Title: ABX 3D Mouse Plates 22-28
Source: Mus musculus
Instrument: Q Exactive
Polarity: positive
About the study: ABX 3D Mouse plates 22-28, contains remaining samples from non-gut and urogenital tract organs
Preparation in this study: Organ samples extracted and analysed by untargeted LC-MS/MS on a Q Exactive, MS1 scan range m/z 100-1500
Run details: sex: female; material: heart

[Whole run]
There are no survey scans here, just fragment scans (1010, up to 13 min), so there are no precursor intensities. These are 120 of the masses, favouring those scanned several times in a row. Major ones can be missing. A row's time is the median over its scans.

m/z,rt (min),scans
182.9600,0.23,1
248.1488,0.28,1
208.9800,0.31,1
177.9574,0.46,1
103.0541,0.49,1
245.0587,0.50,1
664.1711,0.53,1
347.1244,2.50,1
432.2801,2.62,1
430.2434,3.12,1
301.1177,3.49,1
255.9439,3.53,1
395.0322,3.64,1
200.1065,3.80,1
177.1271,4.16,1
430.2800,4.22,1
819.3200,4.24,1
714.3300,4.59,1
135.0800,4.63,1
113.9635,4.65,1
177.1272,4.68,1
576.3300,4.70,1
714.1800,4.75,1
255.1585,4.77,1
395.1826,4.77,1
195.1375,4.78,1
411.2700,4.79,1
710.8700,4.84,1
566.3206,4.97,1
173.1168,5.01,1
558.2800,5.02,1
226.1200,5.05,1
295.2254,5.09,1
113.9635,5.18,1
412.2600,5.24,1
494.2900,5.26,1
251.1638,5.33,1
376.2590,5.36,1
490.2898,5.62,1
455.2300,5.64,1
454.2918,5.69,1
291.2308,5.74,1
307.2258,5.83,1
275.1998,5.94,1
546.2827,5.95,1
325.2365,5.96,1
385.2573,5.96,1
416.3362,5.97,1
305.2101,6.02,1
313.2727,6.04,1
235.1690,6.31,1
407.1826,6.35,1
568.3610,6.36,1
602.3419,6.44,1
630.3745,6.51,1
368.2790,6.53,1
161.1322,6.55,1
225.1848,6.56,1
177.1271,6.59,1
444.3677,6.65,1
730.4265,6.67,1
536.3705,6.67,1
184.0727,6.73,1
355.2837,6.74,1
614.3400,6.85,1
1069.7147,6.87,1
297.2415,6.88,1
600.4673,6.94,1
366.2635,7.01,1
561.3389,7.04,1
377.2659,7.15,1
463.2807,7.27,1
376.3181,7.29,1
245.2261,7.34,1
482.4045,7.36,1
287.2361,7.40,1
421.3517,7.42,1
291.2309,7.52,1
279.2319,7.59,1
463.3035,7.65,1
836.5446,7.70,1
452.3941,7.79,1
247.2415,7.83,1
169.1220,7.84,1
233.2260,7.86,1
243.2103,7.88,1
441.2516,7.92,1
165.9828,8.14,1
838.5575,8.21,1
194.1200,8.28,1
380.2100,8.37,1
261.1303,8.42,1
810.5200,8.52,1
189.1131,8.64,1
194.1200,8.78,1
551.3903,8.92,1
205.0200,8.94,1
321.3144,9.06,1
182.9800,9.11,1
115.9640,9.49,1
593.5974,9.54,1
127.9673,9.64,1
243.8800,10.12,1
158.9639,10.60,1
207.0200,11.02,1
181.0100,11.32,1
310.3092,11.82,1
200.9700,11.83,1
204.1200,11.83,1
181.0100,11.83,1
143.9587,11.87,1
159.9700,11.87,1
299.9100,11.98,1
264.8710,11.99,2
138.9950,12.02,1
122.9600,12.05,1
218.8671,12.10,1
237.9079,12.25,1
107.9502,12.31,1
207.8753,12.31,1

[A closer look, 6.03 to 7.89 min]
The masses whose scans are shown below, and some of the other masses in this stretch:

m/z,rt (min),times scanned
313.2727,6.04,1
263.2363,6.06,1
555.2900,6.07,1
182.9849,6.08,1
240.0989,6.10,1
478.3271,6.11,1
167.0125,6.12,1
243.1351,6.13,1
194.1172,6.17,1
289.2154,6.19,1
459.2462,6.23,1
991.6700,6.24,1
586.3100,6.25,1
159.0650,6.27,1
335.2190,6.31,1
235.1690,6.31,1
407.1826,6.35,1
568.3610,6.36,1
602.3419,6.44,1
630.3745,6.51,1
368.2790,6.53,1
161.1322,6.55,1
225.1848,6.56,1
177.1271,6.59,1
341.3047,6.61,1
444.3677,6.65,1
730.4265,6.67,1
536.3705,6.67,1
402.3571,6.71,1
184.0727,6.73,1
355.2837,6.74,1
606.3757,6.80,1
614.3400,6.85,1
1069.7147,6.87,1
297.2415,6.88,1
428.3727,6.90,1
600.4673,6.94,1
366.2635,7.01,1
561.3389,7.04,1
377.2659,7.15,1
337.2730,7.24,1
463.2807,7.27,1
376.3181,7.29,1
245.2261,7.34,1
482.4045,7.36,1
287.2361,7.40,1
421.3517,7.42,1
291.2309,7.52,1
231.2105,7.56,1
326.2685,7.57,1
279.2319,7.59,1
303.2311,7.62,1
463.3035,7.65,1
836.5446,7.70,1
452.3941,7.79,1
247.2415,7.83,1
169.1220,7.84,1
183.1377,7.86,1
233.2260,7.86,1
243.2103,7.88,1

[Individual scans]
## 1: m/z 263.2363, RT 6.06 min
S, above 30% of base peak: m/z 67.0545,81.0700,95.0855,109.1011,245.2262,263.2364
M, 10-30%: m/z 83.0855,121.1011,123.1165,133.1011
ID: Composition C18H31O+; not identified further. Likely class: Fatty Acyls.
Peak formulas, by exact mass: 263.2364 C18H31O+ (precursor); 245.2262 C18H29+ loss of H2O; 133.1011 C10H13+; 123.1165 C9H15+; 121.1011 C9H13+; 109.1011 C8H13+; 95.0855 C7H11+; 83.0855 C6H11+; 81.0700 C6H9+; 67.0545 C5H7+

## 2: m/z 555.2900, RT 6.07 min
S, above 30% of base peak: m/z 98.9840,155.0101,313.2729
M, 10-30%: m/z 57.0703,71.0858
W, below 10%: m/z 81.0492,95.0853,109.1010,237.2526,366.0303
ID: Tentatively the lipid LPI 16:0 (C25H49O12P, [M+H-H2O]+).
Peak formulas, by exact mass: 313.2729 C19H37O3+; 155.0101 C3H8O5P+; 109.1010 C8H13+; 98.9840 H4O4P+; 95.0853 C7H11+; 71.0858 C5H11+; 57.0703 C4H9+

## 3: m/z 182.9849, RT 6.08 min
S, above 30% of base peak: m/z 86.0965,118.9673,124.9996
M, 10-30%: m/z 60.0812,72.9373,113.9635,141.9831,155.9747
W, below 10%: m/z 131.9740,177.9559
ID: Reads as inorganic or metal-containing ion.

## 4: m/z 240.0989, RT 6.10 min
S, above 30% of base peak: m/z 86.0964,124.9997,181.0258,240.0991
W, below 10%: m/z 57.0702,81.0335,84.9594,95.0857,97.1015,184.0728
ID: [M]+ of C8H19NO5P; a weak lead is C[N+](C)(C)CCOP(=O)(O)OCCC=O or something close to it.
Peak formulas, by exact mass: 240.0991 C8H19NO5P+ (precursor); 184.0728 C5H15NO4P+ loss of C3H4O; 181.0258 C5H10O5P+ loss of C3H9N; 124.9997 C2H6O4P+; 86.0964 C5H12N+; 57.0702 C4H9+

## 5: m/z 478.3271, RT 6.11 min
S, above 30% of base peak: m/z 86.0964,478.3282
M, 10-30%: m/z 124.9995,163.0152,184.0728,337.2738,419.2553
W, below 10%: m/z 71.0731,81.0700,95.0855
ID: Probably LPC 16:0, C24H50NO7P, as [M+H-H2O]+.
Peak formulas, by exact mass: 478.3282 C24H49NO6P+ (precursor); 419.2553 C21H40O6P+ loss of C3H9N; 337.2738 C21H37O3+; 184.0728 C5H15NO4P+; 163.0152 C5H8O4P+; 124.9995 C2H6O4P+; 95.0855 C7H11+; 86.0964 C5H12N+; 81.0700 C6H9+

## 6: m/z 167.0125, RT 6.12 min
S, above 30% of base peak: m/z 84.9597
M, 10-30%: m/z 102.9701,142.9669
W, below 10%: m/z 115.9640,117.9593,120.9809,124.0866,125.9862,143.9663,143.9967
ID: Reads as inorganic or metal-containing ion.

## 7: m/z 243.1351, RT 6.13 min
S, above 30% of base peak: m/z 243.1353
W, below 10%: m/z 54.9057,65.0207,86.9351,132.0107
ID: Composition C14H20NaO2+; not identified further. Another ion of the same compound would help confirm this.

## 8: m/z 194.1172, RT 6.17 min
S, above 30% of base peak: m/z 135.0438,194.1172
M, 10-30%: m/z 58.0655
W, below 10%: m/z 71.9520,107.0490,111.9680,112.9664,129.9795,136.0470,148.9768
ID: [M]+ of C11H16NO2; best candidate, uncertain: (4-carboxyphenyl)methyl-trimethylazanium, C[N+](C)(C)Cc1ccc(C(=O)O)cc1.
Chance of each structure for C11H16NO2 [M]+: (4-carboxyphenyl)methyl-trimethylazanium, C[N+](C)(C)Cc1ccc(C(=O)O)cc1, p=0.57; (3-carboxyphenyl)methyl-trimethylazanium, C[N+](C)(C)Cc1cccc(C(=O)O)c1, p=0.06; not listed, p=0.37
Peak formulas, by exact mass: 194.1172 C11H16NO2+ (precursor); 135.0438 C8H7O2+ loss of C3H9N; 107.0490 C7H7O+ loss of C4H9NO; 58.0655 C3H8N+

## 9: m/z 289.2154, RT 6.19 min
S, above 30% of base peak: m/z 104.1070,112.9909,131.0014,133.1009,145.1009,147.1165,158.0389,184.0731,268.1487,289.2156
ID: By mass alone: 147.1165 C11H15+, 145.1009 C11H13+, 133.1009 C10H13+.

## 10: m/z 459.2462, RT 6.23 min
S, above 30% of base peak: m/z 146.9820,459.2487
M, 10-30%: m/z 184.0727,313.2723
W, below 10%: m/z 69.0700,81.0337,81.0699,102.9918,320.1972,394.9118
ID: Composition C21H41NaO7P+; not identified further. A better scan would help confirm this.
Peak formulas, by exact mass: 459.2487 C21H41NaO7P+ (precursor); 320.1972 C19H28O4+•; 146.9820 C2H5NaO4P+; 81.0699 C6H9+; 81.0337 C5H5O+; 69.0700 C5H9+

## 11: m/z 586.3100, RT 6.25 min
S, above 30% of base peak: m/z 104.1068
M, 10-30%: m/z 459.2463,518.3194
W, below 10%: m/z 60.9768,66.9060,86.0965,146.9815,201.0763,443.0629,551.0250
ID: By mass alone: 104.1068 C5H14NO+, 86.0965 C5H12N+. Commonly read as 104.1068 (choline), though other structures fit.

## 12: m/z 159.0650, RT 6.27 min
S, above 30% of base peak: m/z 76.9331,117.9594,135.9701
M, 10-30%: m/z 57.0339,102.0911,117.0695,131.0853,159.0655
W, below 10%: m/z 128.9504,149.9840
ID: Ion formula probably C7H11O4+. A better scan would help confirm this.

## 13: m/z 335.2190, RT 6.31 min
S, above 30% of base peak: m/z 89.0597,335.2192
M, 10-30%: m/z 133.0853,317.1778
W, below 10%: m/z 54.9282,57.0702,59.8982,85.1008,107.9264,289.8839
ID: C18H32NaO4+; most likely C18H32O4 as [M+Na]+. No structure assigned.
Peak formulas, by exact mass: 335.2192 C18H32NaO4+ (precursor); 85.1008 C6H13+; 57.0702 C4H9+

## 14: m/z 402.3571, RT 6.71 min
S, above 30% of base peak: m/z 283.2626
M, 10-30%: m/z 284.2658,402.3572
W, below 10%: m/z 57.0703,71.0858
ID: Composition C23H48NO4+; not identified further.
Peak formulas, by exact mass: 402.3572 C23H48NO4+ (precursor); 283.2626 C18H35O2+

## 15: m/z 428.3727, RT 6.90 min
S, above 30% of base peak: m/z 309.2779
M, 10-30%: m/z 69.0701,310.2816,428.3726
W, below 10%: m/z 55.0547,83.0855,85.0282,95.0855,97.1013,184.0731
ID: Composition C25H50NO4+; not identified further.
Peak formulas, by exact mass: 428.3726 C25H50NO4+ (precursor); 309.2779 C20H37O2+; 97.1013 C7H13+; 95.0855 C7H11+; 85.0282 C4H5O2+; 83.0855 C6H11+; 69.0701 C5H9+; 55.0547 C4H7+

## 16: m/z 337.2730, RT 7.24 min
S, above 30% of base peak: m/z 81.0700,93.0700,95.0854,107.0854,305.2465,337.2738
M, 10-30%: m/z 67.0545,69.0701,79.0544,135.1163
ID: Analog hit: FA 18:1;O methyl ester | [M+H-H2O]+ | delta +42.0106 | +C2H2O. Ion formula C21H37O3+. Treat the relationship as a lead only.
Peak formulas, by exact mass: 337.2738 C21H37O3+ (precursor); 305.2465 C20H33O2+ loss of CH4O; 135.1163 C10H15+; 107.0854 C8H11+; 95.0854 C7H11+; 93.0700 C7H9+; 81.0700 C6H9+; 79.0544 C6H7+; 69.0701 C5H9+; 67.0545 C5H7+

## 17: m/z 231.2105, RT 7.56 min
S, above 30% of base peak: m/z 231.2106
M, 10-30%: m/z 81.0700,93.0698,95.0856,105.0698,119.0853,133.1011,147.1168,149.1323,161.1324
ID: Composition C17H27+; not identified further.
Peak formulas, by exact mass: 231.2106 C17H27+ (precursor); 161.1324 C12H17+ loss of C5H10; 149.1323 C11H17+ loss of C6H10; 147.1168 C11H15+ loss of C6H12; 133.1011 C10H13+ loss of C7H14; 119.0853 C9H11+; 105.0698 C8H9+; 95.0856 C7H11+; 93.0698 C7H9+; 81.0700 C6H9+

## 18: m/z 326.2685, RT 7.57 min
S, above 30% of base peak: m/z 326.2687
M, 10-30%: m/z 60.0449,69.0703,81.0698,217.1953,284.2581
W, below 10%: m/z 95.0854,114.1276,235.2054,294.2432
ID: Composition C19H36NO3+; not identified further.
Peak formulas, by exact mass: 326.2687 C19H36NO3+ (precursor); 294.2432 C18H32NO2+ loss of CH4O; 284.2581 C17H34NO2+ loss of C2H2O; 235.2054 C16H27O+ loss of C3H9NO2; 217.1953 C16H25+; 114.1276 C7H16N+; 95.0854 C7H11+; 81.0698 C6H9+; 69.0703 C5H9+; 60.0449 C2H6NO+

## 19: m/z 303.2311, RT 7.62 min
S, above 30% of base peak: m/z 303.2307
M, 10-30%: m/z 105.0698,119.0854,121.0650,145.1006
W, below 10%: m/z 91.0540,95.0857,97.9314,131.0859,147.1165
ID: Composition C20H31O2+; not identified further.
Peak formulas, by exact mass: 303.2307 C20H31O2+ (precursor); 147.1165 C11H15+; 145.1006 C11H13+; 131.0859 C10H11+; 121.0650 C8H9O+; 119.0854 C9H11+; 105.0698 C8H9+; 95.0857 C7H11+; 91.0540 C7H7+

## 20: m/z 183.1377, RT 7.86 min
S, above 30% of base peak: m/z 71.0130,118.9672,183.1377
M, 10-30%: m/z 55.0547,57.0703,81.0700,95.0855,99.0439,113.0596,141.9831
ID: C11H19O2+; most likely C11H18O2 as [M+H]+. No structure assigned.
Chance of each structure for C11H18O2 [M+H]+: undec-1-ene-1,3-dione, CCCCCCCCC(=O)C=C=O, p=0.07; 2-hexyl-2,3-dihydropyran-4-one, CCCCCCC1CC(=O)C=CO1, p=0.06; 4-hexyl-3-hydroxycyclopent-2-en-1-one, CCCCCCC1CC(=O)C=C1O, p=0.04; not listed, p=0.83
Peak formulas, by exact mass: 183.1377 C11H19O2+ (precursor); 113.0596 C6H9O2+ loss of C5H10; 99.0439 C5H7O2+ loss of C6H12; 95.0855 C7H11+ loss of C4H8O2; 81.0700 C6H9+; 71.0130 C3H3O2+; 57.0703 C4H9+; 55.0547 C4H7+

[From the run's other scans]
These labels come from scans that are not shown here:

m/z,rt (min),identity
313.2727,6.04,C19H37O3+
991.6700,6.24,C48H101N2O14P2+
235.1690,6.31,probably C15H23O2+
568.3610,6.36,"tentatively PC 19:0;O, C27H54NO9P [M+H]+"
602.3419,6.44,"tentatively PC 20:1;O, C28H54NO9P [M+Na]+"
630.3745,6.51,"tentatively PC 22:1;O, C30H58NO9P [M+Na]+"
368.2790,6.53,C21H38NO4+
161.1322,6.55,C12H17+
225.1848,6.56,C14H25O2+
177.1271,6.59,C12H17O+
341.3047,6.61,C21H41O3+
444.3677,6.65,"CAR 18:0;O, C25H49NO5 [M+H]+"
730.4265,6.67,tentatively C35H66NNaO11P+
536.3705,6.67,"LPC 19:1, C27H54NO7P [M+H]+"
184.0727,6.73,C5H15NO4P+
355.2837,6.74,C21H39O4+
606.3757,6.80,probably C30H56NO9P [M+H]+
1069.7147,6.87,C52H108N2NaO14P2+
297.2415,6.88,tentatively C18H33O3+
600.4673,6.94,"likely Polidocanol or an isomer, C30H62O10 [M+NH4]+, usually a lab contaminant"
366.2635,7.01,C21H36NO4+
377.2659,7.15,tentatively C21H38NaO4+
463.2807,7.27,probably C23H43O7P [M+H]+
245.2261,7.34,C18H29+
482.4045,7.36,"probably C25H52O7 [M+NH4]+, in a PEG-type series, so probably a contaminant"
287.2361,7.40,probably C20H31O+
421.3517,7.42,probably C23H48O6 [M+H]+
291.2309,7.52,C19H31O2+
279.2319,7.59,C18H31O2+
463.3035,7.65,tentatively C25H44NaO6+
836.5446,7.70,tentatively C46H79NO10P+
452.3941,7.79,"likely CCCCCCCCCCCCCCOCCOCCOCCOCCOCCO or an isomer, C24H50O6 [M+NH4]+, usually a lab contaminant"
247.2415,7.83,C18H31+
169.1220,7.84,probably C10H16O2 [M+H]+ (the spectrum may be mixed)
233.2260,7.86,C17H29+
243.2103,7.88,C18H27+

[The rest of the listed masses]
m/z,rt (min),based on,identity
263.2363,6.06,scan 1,C18H31O+
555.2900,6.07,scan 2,"tentatively LPI 16:0, C25H49O12P [M+H-H2O]+"
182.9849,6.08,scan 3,probably an inorganic or metal-containing ion
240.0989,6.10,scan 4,"tentatively C[N+](C)(C)CCOP(=O)(O)OCCC=O or an isomer, C8H19NO5P [M]+"
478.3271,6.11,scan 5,"likely LPC 16:0, C24H50NO7P [M+H-H2O]+"
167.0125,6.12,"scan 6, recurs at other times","probably an inorganic or metal-containing ion (perhaps background, or a peak's tail)"
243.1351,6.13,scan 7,probably C14H20NaO2+
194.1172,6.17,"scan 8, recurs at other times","tentatively (4-carboxyphenyl)methyl-trimethylazanium, C11H16NO2 [M]+, usually a lab contaminant (perhaps background, or a peak's tail)"
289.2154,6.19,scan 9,no label
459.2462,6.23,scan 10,probably C21H41NaO7P+
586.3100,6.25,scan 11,no label
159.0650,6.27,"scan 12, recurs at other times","tentatively C7H11O4+ (perhaps background, or a peak's tail)"
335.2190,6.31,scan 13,probably C18H32O4 [M+Na]+
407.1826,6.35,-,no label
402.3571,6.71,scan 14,C23H48NO4+
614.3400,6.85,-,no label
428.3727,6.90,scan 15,C25H50NO4+
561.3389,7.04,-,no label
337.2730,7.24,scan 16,C21H37O3+
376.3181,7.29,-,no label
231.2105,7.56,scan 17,C17H27+
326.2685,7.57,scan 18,C19H36NO3+
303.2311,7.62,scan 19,C20H31O2+
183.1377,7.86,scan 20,probably C11H18O2 [M+H]+